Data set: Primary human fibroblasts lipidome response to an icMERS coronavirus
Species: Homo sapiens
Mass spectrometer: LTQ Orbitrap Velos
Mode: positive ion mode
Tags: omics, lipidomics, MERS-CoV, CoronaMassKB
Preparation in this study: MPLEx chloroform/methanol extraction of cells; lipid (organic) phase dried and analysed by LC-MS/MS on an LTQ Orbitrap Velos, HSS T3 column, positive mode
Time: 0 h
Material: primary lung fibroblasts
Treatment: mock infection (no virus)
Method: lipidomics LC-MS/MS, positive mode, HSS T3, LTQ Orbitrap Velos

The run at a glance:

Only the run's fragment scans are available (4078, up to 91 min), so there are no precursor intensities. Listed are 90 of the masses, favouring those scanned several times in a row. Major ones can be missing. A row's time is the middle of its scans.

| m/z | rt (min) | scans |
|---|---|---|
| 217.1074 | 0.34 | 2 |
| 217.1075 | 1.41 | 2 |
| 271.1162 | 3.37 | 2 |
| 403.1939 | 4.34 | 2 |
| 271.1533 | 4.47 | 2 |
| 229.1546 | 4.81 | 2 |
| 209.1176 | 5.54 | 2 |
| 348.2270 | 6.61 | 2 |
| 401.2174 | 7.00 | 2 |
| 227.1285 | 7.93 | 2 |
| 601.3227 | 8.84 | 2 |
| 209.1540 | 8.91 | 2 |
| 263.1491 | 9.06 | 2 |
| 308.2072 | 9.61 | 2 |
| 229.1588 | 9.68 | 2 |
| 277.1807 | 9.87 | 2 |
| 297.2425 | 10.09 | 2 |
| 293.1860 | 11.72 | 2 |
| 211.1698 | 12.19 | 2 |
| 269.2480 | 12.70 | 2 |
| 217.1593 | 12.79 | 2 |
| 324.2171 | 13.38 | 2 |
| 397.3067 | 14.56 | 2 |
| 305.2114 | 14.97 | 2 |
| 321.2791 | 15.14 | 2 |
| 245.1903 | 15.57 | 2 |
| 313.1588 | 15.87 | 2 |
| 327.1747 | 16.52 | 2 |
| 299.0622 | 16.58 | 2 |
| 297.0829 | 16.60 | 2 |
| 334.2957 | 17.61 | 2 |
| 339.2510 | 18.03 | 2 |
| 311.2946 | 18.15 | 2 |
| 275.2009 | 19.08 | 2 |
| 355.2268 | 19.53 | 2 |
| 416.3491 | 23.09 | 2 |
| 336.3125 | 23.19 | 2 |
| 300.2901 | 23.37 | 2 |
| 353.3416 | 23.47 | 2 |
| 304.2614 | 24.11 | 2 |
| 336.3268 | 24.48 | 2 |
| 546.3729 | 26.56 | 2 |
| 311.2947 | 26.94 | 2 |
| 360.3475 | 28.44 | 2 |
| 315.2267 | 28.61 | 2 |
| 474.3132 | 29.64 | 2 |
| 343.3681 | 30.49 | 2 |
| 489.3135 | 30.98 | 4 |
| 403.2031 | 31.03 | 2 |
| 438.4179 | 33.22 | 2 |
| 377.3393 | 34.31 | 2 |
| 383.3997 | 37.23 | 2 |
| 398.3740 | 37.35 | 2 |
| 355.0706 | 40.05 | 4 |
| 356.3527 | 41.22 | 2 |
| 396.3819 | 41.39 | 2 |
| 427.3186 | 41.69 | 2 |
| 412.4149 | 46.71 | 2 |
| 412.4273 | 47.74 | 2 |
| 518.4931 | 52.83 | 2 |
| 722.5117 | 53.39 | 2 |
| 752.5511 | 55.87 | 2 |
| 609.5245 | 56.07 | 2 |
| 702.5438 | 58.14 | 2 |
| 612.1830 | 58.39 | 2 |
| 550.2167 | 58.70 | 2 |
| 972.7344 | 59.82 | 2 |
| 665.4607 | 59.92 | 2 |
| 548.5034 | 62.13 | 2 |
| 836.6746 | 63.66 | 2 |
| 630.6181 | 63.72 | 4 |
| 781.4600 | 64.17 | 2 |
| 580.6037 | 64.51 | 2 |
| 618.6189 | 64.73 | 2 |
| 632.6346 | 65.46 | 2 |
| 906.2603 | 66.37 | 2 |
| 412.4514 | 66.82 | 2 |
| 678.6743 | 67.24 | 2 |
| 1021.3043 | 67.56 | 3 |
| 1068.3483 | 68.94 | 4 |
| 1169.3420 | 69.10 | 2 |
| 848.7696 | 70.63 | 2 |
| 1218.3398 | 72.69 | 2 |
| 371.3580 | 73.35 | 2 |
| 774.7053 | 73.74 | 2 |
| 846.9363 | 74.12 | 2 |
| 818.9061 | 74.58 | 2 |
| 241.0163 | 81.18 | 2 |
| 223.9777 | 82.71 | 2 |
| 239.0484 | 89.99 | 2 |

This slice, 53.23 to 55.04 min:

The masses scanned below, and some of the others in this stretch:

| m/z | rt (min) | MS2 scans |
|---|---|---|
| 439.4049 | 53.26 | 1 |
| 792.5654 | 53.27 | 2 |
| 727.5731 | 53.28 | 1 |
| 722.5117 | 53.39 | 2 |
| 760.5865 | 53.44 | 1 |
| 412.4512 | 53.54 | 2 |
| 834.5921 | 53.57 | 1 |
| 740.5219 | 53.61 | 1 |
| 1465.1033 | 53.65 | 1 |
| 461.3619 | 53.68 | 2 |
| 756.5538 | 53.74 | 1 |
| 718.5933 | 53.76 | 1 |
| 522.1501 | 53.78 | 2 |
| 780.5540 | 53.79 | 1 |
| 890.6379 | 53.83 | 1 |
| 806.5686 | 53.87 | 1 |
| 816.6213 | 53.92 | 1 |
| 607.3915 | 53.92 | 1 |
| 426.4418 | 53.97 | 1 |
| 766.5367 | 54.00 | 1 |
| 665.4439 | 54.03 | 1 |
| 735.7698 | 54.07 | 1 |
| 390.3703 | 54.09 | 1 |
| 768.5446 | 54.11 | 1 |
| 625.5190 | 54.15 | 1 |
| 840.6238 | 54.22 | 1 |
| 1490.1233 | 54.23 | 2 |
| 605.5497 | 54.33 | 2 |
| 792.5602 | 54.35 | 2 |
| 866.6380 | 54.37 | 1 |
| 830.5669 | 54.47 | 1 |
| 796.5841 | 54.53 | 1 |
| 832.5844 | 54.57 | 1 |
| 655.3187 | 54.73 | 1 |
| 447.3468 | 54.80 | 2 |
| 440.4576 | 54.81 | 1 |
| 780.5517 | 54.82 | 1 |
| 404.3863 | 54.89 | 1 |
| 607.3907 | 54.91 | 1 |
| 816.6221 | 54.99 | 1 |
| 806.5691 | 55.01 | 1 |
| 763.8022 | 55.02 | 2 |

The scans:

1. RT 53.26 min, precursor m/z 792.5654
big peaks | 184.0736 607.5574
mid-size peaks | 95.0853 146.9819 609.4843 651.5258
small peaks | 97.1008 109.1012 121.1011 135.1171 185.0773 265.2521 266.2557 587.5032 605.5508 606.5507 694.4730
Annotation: Small ions: 135.1171 C10H15+, 121.1011 C9H13+, 109.1012 C8H13+, 95.0853 C7H11+. Formula: undetermined. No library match.

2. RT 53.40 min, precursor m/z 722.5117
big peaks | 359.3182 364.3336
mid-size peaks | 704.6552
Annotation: The ion is C41H73NO7P+. Likely class: Glycerophospholipids. A better scan would help confirm this.
Fragment ions:
359.3182 = C24H41NO+•

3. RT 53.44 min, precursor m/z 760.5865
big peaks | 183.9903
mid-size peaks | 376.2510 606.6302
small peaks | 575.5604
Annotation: Best ion formula, uncertain: C42H83NO8P+. A better scan would help confirm this.

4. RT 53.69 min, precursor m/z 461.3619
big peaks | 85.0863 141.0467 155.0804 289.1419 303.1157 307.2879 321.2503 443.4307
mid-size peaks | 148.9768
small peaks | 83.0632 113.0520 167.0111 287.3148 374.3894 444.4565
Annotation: The ion is C29H49O4+. A better scan would help confirm this. Some main peaks are unassigned, so the spectrum may be mixed.

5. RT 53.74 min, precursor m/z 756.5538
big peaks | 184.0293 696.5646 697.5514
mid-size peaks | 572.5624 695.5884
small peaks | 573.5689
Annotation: Best ion formula, uncertain: C42H79NO8P+. A better scan would help confirm this.
Fragment ions:
184.0293 = C8H9O3P+•
572.5624 = C35H74NO4+
697.5514 = C41H78O6P+ (CHNO2 lost)

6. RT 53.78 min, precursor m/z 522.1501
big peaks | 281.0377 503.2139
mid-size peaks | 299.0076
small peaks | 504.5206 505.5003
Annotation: Reads as siloxane background ion. A better scan would help confirm this.

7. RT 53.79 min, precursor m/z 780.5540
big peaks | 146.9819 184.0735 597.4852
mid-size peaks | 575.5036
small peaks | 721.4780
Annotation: Probably PC 36:5, C44H78NO8P, as [M+H]+.
Fragment ions:
184.0735 = C5H15NO4P+
575.5036 = C37H67O4+
721.4780 = C41H70O8P+ (C3H9N lost)

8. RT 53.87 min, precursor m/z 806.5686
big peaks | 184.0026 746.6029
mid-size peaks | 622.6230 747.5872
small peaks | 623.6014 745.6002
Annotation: Probably PC 38:6, C46H80NO8P, as [M+H]+. A better scan would help confirm this.

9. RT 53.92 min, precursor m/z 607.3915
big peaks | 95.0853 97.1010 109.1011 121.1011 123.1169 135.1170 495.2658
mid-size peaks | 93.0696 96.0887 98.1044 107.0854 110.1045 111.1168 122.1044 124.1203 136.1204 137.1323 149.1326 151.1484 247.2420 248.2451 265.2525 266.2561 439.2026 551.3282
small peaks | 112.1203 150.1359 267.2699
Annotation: Likely formula C38H55O4P ([M+H]+, ion C38H56O4P+). A better scan would help confirm this.
Structure candidates for C38H55O4P [M+H]+, most likely first:
CC(C)(C)c1ccc(OP(=O)(Oc2ccc(C(C)(C)C)cc2C(C)(C)C)Oc2ccc(C(C)(C)C)cc2C(C)(C)C)cc1 (in silico) (13%)
(2-tert-butylphenyl) bis(2,4-ditert-butylphenyl) phosphate, CC(C)(C)c1ccc(OP(=O)(Oc2ccccc2C(C)(C)C)Oc2ccc(C(C)(C)C)cc2C(C)(C)C)c(C(C)(C)C)c1 (3%)
something else (84%)
Fragment ions:
93.0696 = C7H9+
95.0853 = C7H11+
97.1010 = C7H13+
107.0854 = C8H11+
109.1011 = C8H13+
111.1168 = C8H15+
121.1011 = C9H13+
123.1169 = C9H15+
135.1170 = C10H15+
137.1323 = C10H17+
149.1326 = C11H17+
151.1484 = C11H19+
247.2420 = C18H31+
265.2525 = C18H33O+
267.2699 = C18H35O+
439.2026 = C26H32O4P+
495.2658 = C30H40O4P+
551.3282 = C34H48O4P+ (C4H8 lost)

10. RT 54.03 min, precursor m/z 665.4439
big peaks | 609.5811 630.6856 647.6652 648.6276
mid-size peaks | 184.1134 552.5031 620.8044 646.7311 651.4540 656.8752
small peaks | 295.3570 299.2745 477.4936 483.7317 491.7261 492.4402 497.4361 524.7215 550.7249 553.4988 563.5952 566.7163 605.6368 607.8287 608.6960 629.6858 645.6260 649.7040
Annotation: Best ion formula, uncertain: C39H58FN4O4+. A better scan would help confirm this. Some main peaks are unassigned, so the spectrum may be mixed.

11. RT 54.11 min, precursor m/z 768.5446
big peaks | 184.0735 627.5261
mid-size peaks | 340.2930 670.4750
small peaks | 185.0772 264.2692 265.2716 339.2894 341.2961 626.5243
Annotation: Best ion formula, uncertain: C43H77NO8P+. The selected precursor is its M+2 isotope peak.

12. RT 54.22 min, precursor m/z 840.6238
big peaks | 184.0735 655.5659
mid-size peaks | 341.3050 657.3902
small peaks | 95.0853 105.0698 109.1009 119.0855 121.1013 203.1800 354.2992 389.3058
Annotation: Small ions: 105.0698 C8H9+, 95.0853 C7H11+. Formula: undetermined. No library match.

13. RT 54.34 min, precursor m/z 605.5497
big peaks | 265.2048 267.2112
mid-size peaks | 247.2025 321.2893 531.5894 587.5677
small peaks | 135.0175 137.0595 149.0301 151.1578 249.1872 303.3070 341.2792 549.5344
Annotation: Best ion formula, uncertain: C39H73O4+. Some main peaks are unassigned, so the spectrum may be mixed.

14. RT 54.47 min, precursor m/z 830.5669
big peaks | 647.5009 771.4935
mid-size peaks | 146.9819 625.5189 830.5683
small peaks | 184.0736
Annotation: Likely formula C46H82NO8P ([M+Na]+, ion C46H82NNaO8P+).
Fragment ions:
146.9819 = C2H5NaO4P+
771.4935 = C43H73NaO8P+ (C3H9N lost)
830.5683 = C46H82NNaO8P+ (precursor)

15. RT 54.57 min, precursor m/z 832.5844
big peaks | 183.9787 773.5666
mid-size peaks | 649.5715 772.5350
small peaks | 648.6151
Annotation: Best ion formula, uncertain: C48H83NO8P+. A better scan would help confirm this.

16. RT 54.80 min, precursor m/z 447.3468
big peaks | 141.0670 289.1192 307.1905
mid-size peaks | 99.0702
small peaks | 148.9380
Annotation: Best ion formula, uncertain: C28H47O4+. Some main peaks are unassigned, so the spectrum may be mixed.

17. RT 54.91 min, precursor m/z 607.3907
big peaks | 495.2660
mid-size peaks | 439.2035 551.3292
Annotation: Likely formula C38H55O4P ([M+H]+, ion C38H56O4P+).
Structure candidates for C38H55O4P [M+H]+, most likely first:
CC(C)(C)c1ccc(OP(=O)(Oc2ccc(C(C)(C)C)cc2C(C)(C)C)Oc2ccc(C(C)(C)C)cc2C(C)(C)C)cc1 (in silico) (16%)
(2-tert-butylphenyl) bis(2,4-ditert-butylphenyl) phosphate, CC(C)(C)c1ccc(OP(=O)(Oc2ccccc2C(C)(C)C)Oc2ccc(C(C)(C)C)cc2C(C)(C)C)c(C(C)(C)C)c1 (4%)
something else (80%)
Fragment ions:
439.2035 = C26H32O4P+
495.2660 = C30H40O4P+
551.3292 = C34H48O4P+ (C4H8 lost)

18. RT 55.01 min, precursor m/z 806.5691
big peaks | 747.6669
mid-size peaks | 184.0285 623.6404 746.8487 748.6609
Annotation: Best ion formula, uncertain: C46H81NO8P+. Some main peaks are unassigned, so the spectrum may be mixed.

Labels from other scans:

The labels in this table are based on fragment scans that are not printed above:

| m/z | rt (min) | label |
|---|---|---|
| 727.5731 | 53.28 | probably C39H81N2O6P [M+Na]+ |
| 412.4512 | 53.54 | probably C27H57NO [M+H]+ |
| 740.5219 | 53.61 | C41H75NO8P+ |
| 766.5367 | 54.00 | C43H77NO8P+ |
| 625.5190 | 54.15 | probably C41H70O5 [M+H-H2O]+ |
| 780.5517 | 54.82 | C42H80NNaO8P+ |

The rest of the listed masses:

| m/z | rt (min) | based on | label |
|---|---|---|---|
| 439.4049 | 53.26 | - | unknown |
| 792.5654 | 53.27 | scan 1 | unknown |
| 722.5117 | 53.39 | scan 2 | probably C41H73NO7P+ |
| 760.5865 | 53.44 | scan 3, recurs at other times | tentatively C42H83NO8P+ (perhaps background, or a peak's tail) |
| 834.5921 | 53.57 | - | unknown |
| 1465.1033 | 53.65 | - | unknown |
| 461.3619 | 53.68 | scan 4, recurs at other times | probably C29H49O4+ (the spectrum may be mixed) (perhaps background, or a peak's tail) |
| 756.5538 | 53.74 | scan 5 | tentatively C42H79NO8P+ |
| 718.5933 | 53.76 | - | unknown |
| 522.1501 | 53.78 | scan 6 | probably a siloxane background ion |
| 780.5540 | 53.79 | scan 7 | likely PC 36:5, C44H78NO8P [M+H]+ |
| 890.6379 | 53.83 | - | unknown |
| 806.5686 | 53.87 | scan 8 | likely PC 38:6, C46H80NO8P [M+H]+ |
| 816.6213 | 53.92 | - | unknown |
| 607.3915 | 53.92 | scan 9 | probably C38H55O4P [M+H]+ |
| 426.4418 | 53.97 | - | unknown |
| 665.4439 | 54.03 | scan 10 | tentatively C39H58FN4O4+ (the spectrum may be mixed) |
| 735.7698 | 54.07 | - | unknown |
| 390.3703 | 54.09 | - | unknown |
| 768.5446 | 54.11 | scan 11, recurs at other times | perhaps an isotope peak of C43H77NO8P+ (perhaps background, or a peak's tail) |
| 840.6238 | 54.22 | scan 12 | unknown |
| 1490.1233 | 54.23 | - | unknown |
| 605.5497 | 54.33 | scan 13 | tentatively C39H73O4+ (the spectrum may be mixed) |
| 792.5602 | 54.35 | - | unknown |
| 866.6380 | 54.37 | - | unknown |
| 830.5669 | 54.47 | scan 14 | probably C46H82NO8P [M+Na]+ |
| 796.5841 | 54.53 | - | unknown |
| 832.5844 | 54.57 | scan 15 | tentatively C48H83NO8P+ |
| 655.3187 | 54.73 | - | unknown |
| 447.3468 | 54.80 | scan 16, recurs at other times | tentatively C28H47O4+ (the spectrum may be mixed) (perhaps background, or a peak's tail) |
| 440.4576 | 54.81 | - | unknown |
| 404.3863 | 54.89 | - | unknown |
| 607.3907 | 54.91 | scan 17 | probably C38H55O4P [M+H]+ |
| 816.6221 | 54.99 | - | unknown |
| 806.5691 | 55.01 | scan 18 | tentatively C46H81NO8P+ (the spectrum may be mixed) |
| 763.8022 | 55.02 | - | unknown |